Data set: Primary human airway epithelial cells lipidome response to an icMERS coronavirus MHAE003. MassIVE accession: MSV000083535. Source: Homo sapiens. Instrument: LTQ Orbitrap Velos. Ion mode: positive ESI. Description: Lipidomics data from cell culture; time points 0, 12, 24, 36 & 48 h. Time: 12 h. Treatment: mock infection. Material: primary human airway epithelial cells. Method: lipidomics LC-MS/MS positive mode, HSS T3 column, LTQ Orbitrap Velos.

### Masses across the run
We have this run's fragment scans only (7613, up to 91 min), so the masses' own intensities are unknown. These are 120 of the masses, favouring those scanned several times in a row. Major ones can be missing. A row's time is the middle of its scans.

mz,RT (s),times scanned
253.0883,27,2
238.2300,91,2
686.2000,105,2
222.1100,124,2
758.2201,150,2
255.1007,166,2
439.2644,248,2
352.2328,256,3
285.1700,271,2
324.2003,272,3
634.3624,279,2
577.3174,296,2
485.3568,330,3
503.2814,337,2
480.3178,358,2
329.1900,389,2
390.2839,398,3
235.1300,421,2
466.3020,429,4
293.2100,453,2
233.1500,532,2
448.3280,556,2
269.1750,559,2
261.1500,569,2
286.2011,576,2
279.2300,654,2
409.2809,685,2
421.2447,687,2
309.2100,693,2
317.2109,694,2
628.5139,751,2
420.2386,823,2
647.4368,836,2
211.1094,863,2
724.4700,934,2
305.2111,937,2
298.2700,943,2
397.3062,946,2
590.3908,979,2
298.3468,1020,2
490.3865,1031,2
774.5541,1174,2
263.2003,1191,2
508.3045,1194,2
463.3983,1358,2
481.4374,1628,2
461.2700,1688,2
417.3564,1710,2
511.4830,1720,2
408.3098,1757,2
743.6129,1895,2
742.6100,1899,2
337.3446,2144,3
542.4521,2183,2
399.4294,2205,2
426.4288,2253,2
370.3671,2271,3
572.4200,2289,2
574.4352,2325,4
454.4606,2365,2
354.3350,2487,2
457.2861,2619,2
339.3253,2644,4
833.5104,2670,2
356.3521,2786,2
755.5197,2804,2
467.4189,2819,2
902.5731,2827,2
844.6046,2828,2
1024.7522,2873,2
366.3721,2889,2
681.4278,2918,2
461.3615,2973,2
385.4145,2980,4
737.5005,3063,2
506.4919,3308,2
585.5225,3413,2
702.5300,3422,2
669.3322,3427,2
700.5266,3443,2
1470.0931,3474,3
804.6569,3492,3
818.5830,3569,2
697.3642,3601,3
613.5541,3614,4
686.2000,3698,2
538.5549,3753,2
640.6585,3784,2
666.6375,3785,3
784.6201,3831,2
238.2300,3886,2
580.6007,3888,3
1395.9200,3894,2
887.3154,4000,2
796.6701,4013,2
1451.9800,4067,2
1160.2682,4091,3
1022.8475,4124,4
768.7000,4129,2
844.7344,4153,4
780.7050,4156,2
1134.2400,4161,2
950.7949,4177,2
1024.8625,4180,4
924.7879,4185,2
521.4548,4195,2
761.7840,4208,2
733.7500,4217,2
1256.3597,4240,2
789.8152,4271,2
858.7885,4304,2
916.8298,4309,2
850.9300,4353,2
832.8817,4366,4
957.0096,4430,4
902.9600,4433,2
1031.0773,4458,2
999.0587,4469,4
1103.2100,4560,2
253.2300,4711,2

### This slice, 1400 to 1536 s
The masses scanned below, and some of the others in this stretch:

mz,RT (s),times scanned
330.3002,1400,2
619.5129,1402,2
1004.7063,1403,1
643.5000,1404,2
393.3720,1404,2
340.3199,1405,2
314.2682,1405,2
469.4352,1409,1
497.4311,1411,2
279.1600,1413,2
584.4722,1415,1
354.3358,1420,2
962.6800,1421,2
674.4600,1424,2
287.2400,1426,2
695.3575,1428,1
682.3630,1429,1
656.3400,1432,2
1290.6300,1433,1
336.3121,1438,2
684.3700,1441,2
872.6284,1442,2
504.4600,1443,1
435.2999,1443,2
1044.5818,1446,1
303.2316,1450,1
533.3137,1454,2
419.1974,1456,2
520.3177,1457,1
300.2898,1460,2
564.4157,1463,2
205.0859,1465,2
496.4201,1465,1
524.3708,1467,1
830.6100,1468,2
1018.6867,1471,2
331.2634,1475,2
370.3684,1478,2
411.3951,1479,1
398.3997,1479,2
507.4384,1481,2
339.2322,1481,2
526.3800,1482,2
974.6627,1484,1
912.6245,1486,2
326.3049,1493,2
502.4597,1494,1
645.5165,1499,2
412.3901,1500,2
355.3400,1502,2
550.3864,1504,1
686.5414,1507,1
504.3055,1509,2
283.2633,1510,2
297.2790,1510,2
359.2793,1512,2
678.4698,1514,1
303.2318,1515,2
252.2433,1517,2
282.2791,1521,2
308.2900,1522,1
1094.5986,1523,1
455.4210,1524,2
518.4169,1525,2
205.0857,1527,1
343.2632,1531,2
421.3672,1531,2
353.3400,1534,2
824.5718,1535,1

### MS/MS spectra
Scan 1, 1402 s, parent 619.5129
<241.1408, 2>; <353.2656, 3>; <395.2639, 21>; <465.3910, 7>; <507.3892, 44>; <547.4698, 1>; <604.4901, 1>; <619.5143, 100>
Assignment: Reads as inorganic or metal-containing ion. This scan alone may not settle the call.

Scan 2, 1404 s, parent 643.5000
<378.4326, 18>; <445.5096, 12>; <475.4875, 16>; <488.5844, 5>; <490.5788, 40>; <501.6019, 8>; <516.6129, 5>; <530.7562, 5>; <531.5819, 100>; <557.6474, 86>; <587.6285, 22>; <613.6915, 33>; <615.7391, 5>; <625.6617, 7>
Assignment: Reads as inorganic or metal-containing ion.

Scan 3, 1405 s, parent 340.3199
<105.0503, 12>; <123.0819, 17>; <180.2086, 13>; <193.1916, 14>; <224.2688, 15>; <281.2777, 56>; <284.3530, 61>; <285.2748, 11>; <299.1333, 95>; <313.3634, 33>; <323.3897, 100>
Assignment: Composition C21H42NO2+; not identified further. This scan alone may not settle the call. Much of the strong signal is not assigned to this ion.

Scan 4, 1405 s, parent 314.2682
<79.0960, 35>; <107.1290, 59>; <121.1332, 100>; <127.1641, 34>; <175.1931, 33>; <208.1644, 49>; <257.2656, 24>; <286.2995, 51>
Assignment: Best ion formula, uncertain: C18H36NO3+. Much of the strong signal is not assigned to this ion.

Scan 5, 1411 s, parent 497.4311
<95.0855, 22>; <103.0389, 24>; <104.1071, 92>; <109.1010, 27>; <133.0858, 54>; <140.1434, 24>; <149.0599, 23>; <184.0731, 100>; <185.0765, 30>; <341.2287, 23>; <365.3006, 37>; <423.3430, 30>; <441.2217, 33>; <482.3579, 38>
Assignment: Low-mass fragments fit 140.1434 C9H18N+, 109.1010 C8H13+, 104.1071 C5H14NO+, 103.0389 C4H7O3+, 95.0855 C7H11+. No formula scored well. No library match.

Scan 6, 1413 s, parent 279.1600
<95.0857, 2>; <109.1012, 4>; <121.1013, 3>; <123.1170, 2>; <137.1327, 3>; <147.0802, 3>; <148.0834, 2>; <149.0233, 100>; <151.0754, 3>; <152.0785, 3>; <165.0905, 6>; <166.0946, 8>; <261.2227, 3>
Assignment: [M+H]+ of C16H22O4; a weak lead is Dibutyl phthalate, CCCCOC(=O)c1ccccc1C(=O)OCCCC or something close to it. Class: Benzene and substituted derivatives.
Peak formulas, by exact mass: 109.1012 C8H13+; 149.0233 C8H5O3+; 165.0905 C10H13O2+

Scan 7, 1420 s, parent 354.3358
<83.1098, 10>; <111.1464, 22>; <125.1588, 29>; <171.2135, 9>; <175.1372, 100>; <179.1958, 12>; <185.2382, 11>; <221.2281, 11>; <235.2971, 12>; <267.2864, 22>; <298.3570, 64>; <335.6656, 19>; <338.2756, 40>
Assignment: Best ion formula, uncertain: C22H44NO2+. Much of the strong signal is not assigned to this ion.

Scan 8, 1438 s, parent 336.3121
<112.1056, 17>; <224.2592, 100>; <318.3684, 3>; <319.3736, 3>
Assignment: Composition C19H38N5+; not identified further. This scan alone may not settle the call. Much of the strong signal is not assigned to this ion.

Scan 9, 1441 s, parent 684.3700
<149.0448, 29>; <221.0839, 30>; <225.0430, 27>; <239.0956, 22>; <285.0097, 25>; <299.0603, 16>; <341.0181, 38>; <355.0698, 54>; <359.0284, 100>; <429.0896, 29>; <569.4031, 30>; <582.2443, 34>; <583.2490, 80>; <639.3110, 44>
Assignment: Reads as siloxane background ion.

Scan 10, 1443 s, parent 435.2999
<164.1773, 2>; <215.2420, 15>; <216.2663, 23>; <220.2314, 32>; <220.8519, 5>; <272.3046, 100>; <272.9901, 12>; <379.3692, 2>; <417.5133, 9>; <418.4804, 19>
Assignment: Composition C28H39N2O2+; not identified further. This scan alone may not settle the call. Much of the strong signal is not assigned to this ion.

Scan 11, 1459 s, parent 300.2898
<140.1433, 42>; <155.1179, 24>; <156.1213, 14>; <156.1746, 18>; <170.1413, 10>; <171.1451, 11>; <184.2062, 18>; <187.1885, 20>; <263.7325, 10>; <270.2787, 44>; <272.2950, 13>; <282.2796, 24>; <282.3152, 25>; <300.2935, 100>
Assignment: Likely formula C18H37NO2 ([M+H]+, ion C18H38NO2+).
Peak formulas, by exact mass: 140.1433 C9H18N+; 156.1746 C10H22N+; 184.2062 C12H26N+; 270.2787 C17H36NO+ (loss of CH2O); 272.2950 C17H38NO+ (loss of CO); 282.2796 C18H36NO+ (loss of H2O)

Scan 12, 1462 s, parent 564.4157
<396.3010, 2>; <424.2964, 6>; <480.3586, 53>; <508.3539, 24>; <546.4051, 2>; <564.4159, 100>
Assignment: Best ion formula, uncertain: C35H54N3O3+.
Peak formulas, by exact mass: 424.2964 C26H38N3O2+; 508.3539 C31H46N3O3+ (loss of C4H8); 564.4159 C35H54N3O3+ precursor

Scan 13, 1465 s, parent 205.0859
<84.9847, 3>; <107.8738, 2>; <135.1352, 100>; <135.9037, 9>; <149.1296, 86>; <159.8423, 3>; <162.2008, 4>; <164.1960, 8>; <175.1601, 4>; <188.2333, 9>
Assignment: Composition C12H13O3+; not identified further. This scan alone may not settle the call. Much of the strong signal is not assigned to this ion.

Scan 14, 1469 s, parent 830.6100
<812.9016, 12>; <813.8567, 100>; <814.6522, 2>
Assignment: Best ion formula, uncertain: C42H86NO14+. The selected precursor is its M+2 isotope peak.

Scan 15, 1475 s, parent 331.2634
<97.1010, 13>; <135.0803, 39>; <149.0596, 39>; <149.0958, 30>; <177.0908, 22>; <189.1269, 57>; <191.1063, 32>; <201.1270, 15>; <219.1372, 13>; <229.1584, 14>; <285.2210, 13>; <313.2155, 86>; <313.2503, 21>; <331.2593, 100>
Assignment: Precursor loses C2H6O to 285.2210. Low-mass fragments fit 97.1010 C7H13+. No formula scored well. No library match.

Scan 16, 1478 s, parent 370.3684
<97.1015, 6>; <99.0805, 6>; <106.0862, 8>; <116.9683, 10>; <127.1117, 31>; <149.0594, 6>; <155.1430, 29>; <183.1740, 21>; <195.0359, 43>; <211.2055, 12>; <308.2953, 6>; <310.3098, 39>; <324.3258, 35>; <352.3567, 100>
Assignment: Best ion formula, uncertain: C23H48NO2+.
Peak formulas, by exact mass: 97.1015 C7H13+; 99.0805 C6H11O+; 106.0862 C4H12NO2+; 127.1117 C8H15O+; 155.1430 C10H19O+; 183.1740 C12H23O+; 211.2055 C14H27O+; 308.2953 C20H38NO+; 310.3098 C20H40NO+ (loss of C3H8O); 324.3258 C21H42NO+ (loss of C2H6O); 352.3567 C23H46NO+ (loss of H2O)

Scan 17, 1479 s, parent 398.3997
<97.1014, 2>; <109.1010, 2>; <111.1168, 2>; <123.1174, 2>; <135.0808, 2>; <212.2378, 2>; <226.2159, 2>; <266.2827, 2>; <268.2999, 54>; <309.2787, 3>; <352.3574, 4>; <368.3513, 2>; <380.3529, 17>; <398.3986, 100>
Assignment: Best ion formula, uncertain: C25H52NO2+. This scan alone may not settle the call.
Peak formulas, by exact mass: 123.1174 C9H15+; 212.2378 C14H30N+; 226.2159 C14H28NO+; 268.2999 C18H38N+; 352.3574 C23H46NO+ (loss of C2H6O); 368.3513 C23H46NO2+ (loss of C2H6); 398.3986 C25H52NO2+ precursor

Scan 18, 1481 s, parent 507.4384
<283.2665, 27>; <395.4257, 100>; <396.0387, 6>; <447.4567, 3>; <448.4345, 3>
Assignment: Ranked ion formulas (unconfirmed): C32H59O4+ 0.40. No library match.

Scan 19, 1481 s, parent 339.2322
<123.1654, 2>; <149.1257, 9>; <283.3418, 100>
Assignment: Composition C23H31O2+; not identified further. This scan alone may not settle the call. Much of the strong signal is not assigned to this ion.

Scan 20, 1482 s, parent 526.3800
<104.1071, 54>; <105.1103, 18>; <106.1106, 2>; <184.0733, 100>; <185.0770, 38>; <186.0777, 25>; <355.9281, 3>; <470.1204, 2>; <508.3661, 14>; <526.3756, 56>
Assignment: Best ion formula, uncertain: C26H55NO7P+. The selected precursor is its M+2 isotope peak.

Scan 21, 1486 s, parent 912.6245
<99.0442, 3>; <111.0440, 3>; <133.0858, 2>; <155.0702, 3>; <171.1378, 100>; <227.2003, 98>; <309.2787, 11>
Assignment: Best ion formula, uncertain: C46H90NO16+.
Peak formulas, by exact mass: 171.1378 C10H19O2+; 227.2003 C14H27O2+; 309.2787 C20H37O2+

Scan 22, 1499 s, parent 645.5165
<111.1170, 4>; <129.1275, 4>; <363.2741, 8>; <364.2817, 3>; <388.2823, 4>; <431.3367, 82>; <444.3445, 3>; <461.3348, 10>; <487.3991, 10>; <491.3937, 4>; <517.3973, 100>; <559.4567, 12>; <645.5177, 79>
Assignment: Reads as inorganic or metal-containing ion. This scan alone may not settle the call.

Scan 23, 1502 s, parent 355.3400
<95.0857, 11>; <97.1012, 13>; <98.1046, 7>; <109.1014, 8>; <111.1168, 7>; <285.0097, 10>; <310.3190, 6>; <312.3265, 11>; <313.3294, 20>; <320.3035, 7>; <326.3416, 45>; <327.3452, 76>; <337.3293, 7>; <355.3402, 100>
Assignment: Precursor loses CO to 327.3452, C2H2O to 313.3294. Low-mass fragments fit 111.1168 C8H15+, 109.1014 C8H13+, 97.1012 C7H13+, 95.0857 C7H11+. No formula scored well. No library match.

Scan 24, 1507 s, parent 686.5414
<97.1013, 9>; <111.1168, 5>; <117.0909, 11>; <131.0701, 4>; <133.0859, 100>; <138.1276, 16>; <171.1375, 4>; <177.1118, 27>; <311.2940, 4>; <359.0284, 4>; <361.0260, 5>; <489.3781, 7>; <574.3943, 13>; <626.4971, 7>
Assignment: Best ion formula, uncertain: C35H76NO11+.
Possible structures for C35H72O11 [M+NH4]+ (probability): CCCCCCCCCCCCCCCOCCOCCOCCOCCOCCOCCOCCOCCOCCOCCO 0.40; none of these 0.60
Peak formulas, by exact mass: 97.1013 C7H13+; 111.1168 C8H15+; 117.0909 C6H13O2+; 131.0701 C6H11O3+; 133.0859 C6H13O3+; 177.1118 C8H17O4+

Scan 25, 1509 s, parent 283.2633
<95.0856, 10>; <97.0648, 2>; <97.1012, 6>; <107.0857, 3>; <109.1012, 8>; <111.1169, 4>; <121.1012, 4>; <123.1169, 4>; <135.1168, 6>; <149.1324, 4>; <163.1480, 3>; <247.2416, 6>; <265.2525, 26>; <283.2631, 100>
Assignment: Probably FA 18:1, C18H34O2, as [M+H]+.
Peak formulas, by exact mass: 95.0856 C7H11+; 97.0648 C6H9O+; 97.1012 C7H13+; 107.0857 C8H11+; 109.1012 C8H13+; 111.1169 C8H15+; 121.1012 C9H13+; 123.1169 C9H15+; 135.1168 C10H15+; 149.1324 C11H17+; 247.2416 C18H31+ (loss of 2 H2O); 265.2525 C18H33O+ (loss of H2O); 283.2631 C18H35O2+ precursor

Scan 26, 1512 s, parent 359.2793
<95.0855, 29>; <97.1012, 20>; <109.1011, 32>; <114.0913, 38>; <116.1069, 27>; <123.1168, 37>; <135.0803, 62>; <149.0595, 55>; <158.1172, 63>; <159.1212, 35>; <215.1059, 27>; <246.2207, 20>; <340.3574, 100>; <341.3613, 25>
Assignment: Best ion formula, uncertain: C20H39O5+. Another ion of the same compound would help confirm this.
Peak formulas, by exact mass: 95.0855 C7H11+; 97.1012 C7H13+; 109.1011 C8H13+; 123.1168 C9H15+; 135.0803 C9H11O+; 149.0595 C9H9O2+

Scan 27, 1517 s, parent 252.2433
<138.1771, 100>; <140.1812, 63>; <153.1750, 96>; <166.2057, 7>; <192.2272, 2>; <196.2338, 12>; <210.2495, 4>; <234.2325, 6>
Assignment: Composition C15H30N3+; not identified further. This scan alone may not settle the call. Much of the strong signal is not assigned to this ion.

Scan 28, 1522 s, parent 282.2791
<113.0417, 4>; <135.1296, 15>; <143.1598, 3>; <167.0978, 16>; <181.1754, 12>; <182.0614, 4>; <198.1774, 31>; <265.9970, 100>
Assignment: Best ion formula, uncertain: C18H36NO+. Much of the strong signal is not assigned to this ion.

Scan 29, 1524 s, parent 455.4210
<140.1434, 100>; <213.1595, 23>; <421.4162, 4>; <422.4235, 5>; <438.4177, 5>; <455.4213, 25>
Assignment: Low-mass fragments fit 140.1434 C9H18N+. Ranked ion formulas (unconfirmed): C27H55N2O3+ 0.22. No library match.

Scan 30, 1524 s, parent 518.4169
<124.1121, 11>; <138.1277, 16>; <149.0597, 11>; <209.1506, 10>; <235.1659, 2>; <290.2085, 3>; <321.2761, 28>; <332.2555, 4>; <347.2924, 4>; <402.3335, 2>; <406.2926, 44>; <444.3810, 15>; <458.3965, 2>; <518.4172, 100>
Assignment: Low-mass fragments fit 138.1277 C9H16N+, 124.1121 C8H14N+. No formula scored well. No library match.

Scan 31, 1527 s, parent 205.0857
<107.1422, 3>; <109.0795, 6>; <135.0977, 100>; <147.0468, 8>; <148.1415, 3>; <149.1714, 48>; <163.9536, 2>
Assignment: Composition C12H13O3+; not identified further. This scan alone may not settle the call. Much of the strong signal is not assigned to this ion.

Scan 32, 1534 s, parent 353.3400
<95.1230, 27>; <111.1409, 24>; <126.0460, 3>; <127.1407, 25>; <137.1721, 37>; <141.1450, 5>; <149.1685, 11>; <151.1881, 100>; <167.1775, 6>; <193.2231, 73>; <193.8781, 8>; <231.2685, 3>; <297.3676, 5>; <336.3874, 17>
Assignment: Composition C23H45O2+; not identified further. This scan alone may not settle the call. Much of the strong signal is not assigned to this ion.

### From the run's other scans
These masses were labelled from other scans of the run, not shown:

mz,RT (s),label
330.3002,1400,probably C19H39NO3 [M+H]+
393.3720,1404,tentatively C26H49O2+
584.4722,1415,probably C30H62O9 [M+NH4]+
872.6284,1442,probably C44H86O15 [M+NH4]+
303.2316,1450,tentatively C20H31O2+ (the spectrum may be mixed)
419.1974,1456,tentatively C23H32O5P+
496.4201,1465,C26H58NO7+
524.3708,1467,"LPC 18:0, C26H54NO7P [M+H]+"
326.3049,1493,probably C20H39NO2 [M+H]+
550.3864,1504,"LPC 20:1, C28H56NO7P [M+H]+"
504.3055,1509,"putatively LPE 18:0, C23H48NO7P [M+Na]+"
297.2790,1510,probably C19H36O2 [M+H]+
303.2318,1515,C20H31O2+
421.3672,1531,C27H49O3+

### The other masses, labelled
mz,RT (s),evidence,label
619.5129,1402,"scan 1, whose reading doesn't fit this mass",unlabelled
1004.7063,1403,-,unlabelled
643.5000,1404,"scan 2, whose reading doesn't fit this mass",unlabelled
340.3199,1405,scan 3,probably C21H42NO2+ (the spectrum may be mixed)
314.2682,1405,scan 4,tentatively C18H36NO3+ (the spectrum may be mixed)
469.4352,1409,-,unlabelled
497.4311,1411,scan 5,unlabelled
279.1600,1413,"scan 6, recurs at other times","tentatively Dibutyl phthalate or an isomer, C16H22O4 [M+H]+, usually a lab contaminant (perhaps background, or a peak's tail)"
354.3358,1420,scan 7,tentatively C22H44NO2+ (the spectrum may be mixed)
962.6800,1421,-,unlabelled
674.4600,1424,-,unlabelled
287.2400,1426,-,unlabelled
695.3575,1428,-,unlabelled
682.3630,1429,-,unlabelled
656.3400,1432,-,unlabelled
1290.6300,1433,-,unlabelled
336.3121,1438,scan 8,probably C19H38N5+ (the spectrum may be mixed)
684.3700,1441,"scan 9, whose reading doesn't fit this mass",unlabelled
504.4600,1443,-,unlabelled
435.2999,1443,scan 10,probably C28H39N2O2+ (the spectrum may be mixed)
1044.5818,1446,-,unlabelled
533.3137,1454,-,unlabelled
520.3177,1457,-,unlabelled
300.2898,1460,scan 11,probably C18H37NO2 [M+H]+
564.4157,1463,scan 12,tentatively C35H54N3O3+
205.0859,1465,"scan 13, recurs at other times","probably C12H13O3+ (the spectrum may be mixed) (perhaps background, or a peak's tail)"
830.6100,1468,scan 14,perhaps an isotope peak of C42H86NO14+
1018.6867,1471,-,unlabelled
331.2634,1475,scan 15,unlabelled
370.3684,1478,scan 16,tentatively C23H48NO2+
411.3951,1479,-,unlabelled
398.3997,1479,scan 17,tentatively C25H52NO2+
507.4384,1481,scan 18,unlabelled
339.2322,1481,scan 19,probably C23H31O2+ (the spectrum may be mixed)
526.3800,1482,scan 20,perhaps an isotope peak of C26H55NO7P+
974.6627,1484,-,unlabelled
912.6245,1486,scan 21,tentatively C46H90NO16+
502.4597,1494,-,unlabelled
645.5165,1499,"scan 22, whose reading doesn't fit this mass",unlabelled
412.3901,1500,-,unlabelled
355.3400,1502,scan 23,unlabelled
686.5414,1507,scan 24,tentatively C35H76NO11+
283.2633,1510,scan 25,"likely FA 18:1, C18H34O2 [M+H]+"
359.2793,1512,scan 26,tentatively C20H39O5+
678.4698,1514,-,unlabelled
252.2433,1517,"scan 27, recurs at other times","probably C15H30N3+ (the spectrum may be mixed) (perhaps background, or a peak's tail)"
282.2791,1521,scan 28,tentatively C18H36NO+ (the spectrum may be mixed)
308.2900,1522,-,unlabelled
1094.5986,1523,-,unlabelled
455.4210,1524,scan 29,unlabelled
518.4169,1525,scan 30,unlabelled
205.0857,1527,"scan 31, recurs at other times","probably C12H13O3+ (the spectrum may be mixed) (perhaps background, or a peak's tail)"
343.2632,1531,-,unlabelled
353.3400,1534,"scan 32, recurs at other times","probably C23H45O2+ (the spectrum may be mixed) (perhaps background, or a peak's tail)"
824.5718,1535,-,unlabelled